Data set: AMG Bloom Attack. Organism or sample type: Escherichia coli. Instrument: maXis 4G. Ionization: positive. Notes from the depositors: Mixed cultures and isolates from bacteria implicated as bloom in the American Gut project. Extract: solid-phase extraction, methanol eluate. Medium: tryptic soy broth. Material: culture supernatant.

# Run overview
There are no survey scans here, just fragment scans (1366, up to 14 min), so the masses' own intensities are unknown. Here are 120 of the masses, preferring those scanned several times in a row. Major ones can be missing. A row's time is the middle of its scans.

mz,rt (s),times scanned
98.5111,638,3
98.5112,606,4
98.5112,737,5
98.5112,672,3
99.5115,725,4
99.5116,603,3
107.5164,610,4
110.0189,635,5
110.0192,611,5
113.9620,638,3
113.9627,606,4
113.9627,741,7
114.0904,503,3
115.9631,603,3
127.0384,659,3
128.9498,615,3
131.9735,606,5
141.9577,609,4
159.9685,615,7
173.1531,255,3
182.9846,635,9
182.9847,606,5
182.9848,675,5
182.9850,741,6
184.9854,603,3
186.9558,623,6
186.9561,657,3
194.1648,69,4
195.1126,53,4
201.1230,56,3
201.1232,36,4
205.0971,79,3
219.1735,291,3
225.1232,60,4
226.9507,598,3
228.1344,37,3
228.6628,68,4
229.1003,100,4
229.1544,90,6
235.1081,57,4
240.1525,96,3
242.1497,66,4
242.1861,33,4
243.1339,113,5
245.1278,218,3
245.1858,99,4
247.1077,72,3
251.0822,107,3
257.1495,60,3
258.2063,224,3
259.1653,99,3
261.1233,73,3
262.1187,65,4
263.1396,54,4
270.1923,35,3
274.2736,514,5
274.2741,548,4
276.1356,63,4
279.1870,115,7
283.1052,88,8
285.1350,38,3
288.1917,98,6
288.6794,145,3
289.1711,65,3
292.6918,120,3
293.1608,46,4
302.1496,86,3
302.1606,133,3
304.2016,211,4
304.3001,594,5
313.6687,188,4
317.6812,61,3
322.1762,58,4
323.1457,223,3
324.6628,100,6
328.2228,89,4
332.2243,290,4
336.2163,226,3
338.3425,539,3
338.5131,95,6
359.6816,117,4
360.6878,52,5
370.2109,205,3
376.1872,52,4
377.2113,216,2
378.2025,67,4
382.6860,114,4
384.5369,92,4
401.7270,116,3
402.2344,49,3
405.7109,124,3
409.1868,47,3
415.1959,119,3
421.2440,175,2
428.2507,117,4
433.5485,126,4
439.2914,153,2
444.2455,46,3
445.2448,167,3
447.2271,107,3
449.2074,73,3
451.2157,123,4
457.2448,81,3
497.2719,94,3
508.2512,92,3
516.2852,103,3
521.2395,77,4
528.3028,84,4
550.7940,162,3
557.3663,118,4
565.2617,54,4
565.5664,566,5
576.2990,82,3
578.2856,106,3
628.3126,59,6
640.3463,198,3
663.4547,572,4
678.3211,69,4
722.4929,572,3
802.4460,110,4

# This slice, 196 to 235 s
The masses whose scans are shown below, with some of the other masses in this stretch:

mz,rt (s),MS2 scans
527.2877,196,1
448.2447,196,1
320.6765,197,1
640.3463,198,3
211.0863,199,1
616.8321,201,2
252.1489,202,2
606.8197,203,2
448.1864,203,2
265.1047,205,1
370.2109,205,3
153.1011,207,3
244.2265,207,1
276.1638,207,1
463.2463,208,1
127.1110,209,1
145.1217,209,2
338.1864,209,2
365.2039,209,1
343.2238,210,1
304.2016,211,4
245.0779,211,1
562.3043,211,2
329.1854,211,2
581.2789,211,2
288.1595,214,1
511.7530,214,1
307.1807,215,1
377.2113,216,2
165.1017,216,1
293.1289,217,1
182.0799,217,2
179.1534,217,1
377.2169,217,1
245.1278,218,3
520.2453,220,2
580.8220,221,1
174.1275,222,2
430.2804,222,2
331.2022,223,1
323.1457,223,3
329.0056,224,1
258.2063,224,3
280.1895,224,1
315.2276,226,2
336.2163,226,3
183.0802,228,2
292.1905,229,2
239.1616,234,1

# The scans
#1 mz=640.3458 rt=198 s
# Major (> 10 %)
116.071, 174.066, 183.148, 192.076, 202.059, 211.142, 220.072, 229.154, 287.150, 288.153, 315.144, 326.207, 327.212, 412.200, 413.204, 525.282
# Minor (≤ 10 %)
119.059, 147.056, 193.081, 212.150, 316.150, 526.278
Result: Likely formula C32H45N7O7 ([M+H]+, ion C32H46N7O7+). Confidence 0.80. Class: Carboxylic acids and derivatives.
Assigned peaks: 229.154 C11H21N2O3+ | 220.072 C10H10N3O3+ | 212.150 C9H18N5O+ | 211.142 C11H19N2O2+ | 202.059 C10H8N3O2+ | 192.076 C9H10N3O2+ | 183.148 C10H19N2O+ | 174.066 C9H8N3O+ | 147.056 C8H7N2O+ | 119.059 C7H7N2+ | 116.071 C5H10NO2+

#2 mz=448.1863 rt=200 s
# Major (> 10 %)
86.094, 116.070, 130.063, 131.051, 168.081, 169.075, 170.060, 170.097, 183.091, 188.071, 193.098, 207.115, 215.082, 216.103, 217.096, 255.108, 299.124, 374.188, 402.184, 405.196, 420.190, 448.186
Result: Best ion formula, uncertain: C25H26N3O5+. Confidence 0.82.
Assigned peaks: 448.186 C25H26N3O5+ precursor | 420.190 C24H26N3O4+ (CO lost) | 374.188 C23H24N3O2+ (C2H2O3 lost) | 299.124 C18H19O4+ | 217.096 C12H13N2O2+ | 207.115 C16H15+ | 193.098 C15H13+ | 188.071 C11H10NO2+ | 183.091 C12H11N2+ | 170.097 C12H12N+ | 170.060 C11H8NO+ | 169.075 C11H9N2+ | 168.081 C12H10N+ | 130.063 C9H8N+ | 116.070 C5H10NO2+

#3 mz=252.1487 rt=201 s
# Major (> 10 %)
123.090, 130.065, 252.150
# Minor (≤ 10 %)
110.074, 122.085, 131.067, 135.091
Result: Likely formula C16H17N3 ([M+H]+, ion C16H18N3+). This scan alone may not settle the call. Confidence 0.72.
Assigned peaks: 252.150 C16H18N3+ precursor | 135.091 C8H11N2+ | 130.065 C9H8N+ | 123.090 C7H11N2+

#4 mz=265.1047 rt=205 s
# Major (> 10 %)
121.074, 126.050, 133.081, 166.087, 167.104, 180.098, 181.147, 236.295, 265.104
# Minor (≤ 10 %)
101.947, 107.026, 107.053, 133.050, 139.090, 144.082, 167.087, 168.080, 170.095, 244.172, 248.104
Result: Best ion formula, uncertain: C12H18NaO5+. Another ion of the same compound would help confirm this.

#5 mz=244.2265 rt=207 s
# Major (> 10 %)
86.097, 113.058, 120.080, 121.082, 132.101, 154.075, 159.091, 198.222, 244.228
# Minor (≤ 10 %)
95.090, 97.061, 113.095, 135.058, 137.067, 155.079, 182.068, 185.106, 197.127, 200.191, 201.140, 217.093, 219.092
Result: Likely formula C14H29NO2 ([M+H]+, ion C14H30NO2+). Confidence 0.87. Class: Carboxylic acids and derivatives.
Assigned peaks: 244.228 C14H30NO2+ precursor | 198.222 C13H28N+ (CH2O2 lost) | 132.101 C6H14NO2+ | 113.095 C7H13O+ | 113.058 C6H9O2+ | 86.097 C5H12N+

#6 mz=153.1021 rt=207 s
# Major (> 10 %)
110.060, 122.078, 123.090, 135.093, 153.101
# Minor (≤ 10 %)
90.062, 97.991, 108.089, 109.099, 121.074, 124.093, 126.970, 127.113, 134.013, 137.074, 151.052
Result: Composition C8H13N2O+; not identified further. This scan alone may not settle the call.

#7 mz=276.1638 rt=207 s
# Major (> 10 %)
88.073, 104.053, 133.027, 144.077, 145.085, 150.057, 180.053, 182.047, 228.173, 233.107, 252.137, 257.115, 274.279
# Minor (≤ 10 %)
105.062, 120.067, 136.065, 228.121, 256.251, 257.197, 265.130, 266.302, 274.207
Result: [M+H]+ of C13H25NO3S, probably Met-C8:0, CCCCCCCC(=O)NC(CCSC)C(=O)O. This scan alone may not settle the call. Confidence 0.77.
Assigned peaks: 150.057 C5H12NO2S+ | 145.085 C7H13O3+ | 104.053 C4H10NS+
Chance of each structure for C13H25NO3S [M+H]+: 0.77 Met-C8:0, CCCCCCCC(=O)NC(CCSC)C(=O)O | 0.23 something else

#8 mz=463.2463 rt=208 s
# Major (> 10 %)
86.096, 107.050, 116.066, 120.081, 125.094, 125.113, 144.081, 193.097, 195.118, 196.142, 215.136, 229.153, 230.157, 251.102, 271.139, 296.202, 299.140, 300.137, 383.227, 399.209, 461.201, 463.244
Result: Fragments with one fitting formula: 120.081 C8H10N+, 86.096 C5H12N+.

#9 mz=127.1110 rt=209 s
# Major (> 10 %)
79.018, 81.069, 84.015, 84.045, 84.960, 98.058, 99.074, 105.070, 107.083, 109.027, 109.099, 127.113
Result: Best ion formula, uncertain: C8H15O+. May be an in-source fragment.

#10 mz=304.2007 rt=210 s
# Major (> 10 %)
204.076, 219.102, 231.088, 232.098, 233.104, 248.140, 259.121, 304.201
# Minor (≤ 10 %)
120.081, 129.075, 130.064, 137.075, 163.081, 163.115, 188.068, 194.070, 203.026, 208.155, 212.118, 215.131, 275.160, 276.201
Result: Best ion formula, uncertain: C17H26N3O2+. This scan alone may not settle the call.

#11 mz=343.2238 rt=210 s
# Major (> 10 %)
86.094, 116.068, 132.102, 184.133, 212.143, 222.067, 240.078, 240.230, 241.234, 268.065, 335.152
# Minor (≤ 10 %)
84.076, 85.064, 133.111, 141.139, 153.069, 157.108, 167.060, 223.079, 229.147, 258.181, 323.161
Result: Likely formula C17H30N2O5 ([M+H]+, ion C17H31N2O5+). This scan alone may not settle the call. Confidence 0.70.
Assigned peaks: 240.230 C15H30NO+ | 212.143 C15H18N+ | 184.133 C10H18NO2+ | 167.060 C11H7N2+ | 153.069 C12H9+ | 141.139 C8H17N2+ | 132.102 C6H14NO2+ | 85.064 C5H9O+

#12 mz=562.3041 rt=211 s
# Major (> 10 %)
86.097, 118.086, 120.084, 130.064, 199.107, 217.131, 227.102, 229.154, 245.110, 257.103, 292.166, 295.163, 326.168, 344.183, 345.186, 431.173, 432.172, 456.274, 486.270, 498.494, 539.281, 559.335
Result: Fragments with one fitting formula: 118.086 C5H12NO2+, 86.097 C5H12N+.

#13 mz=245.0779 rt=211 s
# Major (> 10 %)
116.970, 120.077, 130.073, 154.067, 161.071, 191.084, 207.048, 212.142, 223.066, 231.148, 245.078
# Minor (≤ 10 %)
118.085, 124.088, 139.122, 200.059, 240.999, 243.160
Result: Best ion formula, uncertain: C12H14NaO4+. Another ion of the same compound would help confirm this.

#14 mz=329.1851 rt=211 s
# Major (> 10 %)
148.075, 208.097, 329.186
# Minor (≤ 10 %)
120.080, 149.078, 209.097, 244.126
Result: Best ion formula, uncertain: C19H25N2O3+. Confidence 0.67.
Assigned peaks: 329.186 C19H25N2O3+ precursor | 208.097 C11H14NO3+ | 148.075 C9H10NO+

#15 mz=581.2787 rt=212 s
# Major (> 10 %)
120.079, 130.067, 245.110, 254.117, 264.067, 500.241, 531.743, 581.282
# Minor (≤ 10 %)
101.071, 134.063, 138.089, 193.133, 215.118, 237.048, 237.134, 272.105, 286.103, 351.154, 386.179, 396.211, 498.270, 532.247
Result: Fragments with one fitting formula: 101.071 C4H9N2O+.

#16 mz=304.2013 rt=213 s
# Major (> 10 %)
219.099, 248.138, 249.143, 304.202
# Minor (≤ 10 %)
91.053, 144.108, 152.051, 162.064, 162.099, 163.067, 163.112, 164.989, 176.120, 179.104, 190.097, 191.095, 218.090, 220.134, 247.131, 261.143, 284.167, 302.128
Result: Likely formula C17H25N3O2 ([M+H]+, ion C17H26N3O2+). This scan alone may not settle the call. Confidence 0.82.
Assigned peaks: 304.202 C17H26N3O2+ precursor | 248.138 C13H18N3O2+ (C4H8 lost) | 220.134 C13H18NO2+ (C4H8N2 lost) | 218.090 C11H12N3O2+ (C6H14 lost) | 190.097 C10H12N3O+ | 163.112 C11H15O+ | 162.064 C8H8N3O+ | 91.053 C7H7+

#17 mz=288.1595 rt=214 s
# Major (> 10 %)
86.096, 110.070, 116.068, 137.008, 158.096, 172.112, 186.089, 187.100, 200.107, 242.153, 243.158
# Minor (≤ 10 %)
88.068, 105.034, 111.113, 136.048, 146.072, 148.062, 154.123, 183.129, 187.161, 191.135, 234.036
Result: Likely formula C17H21NO3 ([M+H]+, ion C17H22NO3+). Confidence 0.82.
Assigned peaks: 242.153 C16H20NO+ (CH2O2 lost) | 200.107 C13H14NO+ (C4H8O2 lost) | 186.089 C12H12NO+ | 172.112 C12H14N+ | 158.096 C11H12N+ | 154.123 C9H16NO+ | 105.034 C7H5O+ | 86.096 C5H12N+

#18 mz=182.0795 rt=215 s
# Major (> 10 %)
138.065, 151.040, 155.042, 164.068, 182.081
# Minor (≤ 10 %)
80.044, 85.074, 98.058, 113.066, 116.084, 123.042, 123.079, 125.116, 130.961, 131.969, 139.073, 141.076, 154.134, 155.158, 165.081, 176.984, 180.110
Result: Best ion formula, uncertain: C9H12NO3+. This scan alone may not settle the call.

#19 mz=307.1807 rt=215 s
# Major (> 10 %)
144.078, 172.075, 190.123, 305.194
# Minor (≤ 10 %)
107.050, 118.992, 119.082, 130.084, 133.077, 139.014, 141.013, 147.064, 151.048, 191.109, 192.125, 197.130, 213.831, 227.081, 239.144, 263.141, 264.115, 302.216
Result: Best ion formula, uncertain: C20H23N2O+. Confidence 0.60.
Assigned peaks: 263.141 C19H19O+ (CH4N2 lost) | 239.144 C17H19O+ (C3H4N2 lost) | 197.130 C15H17+ | 190.123 C12H16NO+ | 172.075 C11H10NO+ | 107.050 C7H7O+

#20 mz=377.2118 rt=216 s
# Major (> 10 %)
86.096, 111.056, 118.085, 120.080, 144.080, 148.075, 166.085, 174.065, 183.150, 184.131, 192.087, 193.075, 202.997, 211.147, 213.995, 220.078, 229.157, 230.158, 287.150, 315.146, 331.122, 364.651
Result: Fragments with one fitting formula: 118.085 C5H12NO2+, 111.056 C5H7N2O+, 86.096 C5H12N+.

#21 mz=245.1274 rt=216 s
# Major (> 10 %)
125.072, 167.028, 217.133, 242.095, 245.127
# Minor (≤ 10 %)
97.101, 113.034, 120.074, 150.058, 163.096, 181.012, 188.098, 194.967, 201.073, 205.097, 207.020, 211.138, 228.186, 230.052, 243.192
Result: Composition C14H17N2O2+; not identified further. This scan alone may not settle the call.

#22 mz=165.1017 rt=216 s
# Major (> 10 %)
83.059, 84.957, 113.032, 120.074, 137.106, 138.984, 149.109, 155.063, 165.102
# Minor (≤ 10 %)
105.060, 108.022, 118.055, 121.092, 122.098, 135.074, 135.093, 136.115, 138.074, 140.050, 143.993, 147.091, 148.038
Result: Best ion formula, uncertain: C9H13N2O+. This scan alone may not settle the call.

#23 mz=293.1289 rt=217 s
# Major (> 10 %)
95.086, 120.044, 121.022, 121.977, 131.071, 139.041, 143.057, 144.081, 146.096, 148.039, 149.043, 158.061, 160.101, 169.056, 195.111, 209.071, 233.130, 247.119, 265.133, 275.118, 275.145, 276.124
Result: Likely formula C18H16N2O2 ([M+H]+, ion C18H17N2O2+). Confidence 0.84.
Assigned peaks: 275.118 C18H15N2O+ (H2O lost) | 265.133 C17H17N2O+ (CO lost) | 247.119 C17H15N2+ (CH2O2 lost) | 209.071 C13H9N2O+ (C5H8O lost) | 148.039 C8H6NO2+ | 146.096 C10H12N+ | 144.081 C10H10N+ | 120.044 C7H6NO+ | 95.086 C7H11+

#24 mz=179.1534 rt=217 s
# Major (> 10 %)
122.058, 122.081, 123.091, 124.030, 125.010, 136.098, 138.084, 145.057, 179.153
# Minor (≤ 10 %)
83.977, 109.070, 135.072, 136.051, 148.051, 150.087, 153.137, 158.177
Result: Composition C11H19N2+; not identified further. This scan alone may not settle the call.

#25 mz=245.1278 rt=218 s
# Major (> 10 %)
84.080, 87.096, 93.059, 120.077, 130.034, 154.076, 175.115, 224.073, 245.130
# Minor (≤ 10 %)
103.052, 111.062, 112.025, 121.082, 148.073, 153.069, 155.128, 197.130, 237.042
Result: [M+H]+ of C14H16N2O2; a weak lead is cyclo(L-Phe-D-Pro), O=C1NC(Cc2ccccc2)C(=O)N2CCCC12 or something close to it.

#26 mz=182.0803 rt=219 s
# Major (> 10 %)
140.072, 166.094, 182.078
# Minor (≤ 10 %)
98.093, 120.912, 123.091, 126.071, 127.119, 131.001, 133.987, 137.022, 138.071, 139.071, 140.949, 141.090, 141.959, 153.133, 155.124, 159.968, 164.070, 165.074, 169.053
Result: Best ion formula, uncertain: C9H12NO3+. This scan alone may not settle the call.

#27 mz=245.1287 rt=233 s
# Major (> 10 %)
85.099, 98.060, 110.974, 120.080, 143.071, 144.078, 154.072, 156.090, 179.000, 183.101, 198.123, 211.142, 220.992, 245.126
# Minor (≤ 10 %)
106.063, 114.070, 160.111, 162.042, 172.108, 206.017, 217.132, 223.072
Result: Likely formula C14H16N2O2 ([M+H]+, ion C14H17N2O2+).

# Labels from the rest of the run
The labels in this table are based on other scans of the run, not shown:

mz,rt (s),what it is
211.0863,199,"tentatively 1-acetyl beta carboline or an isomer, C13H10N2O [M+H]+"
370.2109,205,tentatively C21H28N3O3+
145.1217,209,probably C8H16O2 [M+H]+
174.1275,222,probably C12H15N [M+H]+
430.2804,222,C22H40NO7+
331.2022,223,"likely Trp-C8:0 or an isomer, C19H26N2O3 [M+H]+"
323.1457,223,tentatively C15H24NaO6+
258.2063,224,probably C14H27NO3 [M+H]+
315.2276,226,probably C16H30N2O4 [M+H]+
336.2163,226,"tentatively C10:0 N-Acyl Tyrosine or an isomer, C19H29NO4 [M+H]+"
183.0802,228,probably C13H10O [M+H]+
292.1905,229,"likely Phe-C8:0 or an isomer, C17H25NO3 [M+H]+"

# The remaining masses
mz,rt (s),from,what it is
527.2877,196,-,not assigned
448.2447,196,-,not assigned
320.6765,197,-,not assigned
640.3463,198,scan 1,probably C32H45N7O7 [M+H]+
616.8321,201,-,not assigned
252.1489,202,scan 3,probably C16H17N3 [M+H]+
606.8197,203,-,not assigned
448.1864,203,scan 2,tentatively C25H26N3O5+
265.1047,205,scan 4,tentatively C12H18NaO5+
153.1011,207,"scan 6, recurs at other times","probably C8H13N2O+ (perhaps background, or a peak's tail)"
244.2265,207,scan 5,probably C14H29NO2 [M+H]+
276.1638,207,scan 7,"likely Met-C8:0, C13H25NO3S [M+H]+"
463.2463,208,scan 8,not assigned
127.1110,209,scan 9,tentatively C8H15O+
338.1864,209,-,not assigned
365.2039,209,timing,probably [M+Na]+ of the molecule that gives 343.2238 (C17H30N2O5)
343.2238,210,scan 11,probably C17H30N2O5 [M+H]+
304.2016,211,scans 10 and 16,probably C17H25N3O2 [M+H]+
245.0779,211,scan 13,tentatively C12H14NaO4+
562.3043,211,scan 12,not assigned
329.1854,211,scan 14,tentatively C19H25N2O3+
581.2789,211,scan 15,not assigned
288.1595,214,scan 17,probably C17H21NO3 [M+H]+
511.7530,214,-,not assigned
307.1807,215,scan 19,tentatively C20H23N2O+
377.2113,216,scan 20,not assigned
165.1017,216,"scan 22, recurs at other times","tentatively C9H13N2O+ (perhaps background, or a peak's tail)"
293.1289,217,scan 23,probably C18H16N2O2 [M+H]+
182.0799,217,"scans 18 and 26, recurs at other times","tentatively C9H12NO3+ (perhaps background, or a peak's tail)"
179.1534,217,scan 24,probably C11H19N2+
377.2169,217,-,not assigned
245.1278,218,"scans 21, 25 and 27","tentatively cyclo(L-Phe-D-Pro) or an isomer, C14H16N2O2 [M+H]+"
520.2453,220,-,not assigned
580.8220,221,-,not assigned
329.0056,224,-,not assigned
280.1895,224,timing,probably [M+Na]+ of the molecule that gives 258.2063 (C14H27NO3)
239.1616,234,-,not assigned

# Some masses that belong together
- At 210 s, 2 masses probably come from one molecule, C17H30N2O5: 343.2238 [M+H]+ and 365.2039 [M+Na]+.
- At 224 s, 2 masses probably come from one molecule, C14H27NO3: 258.2063 [M+H]+ and 280.1895 [M+Na]+.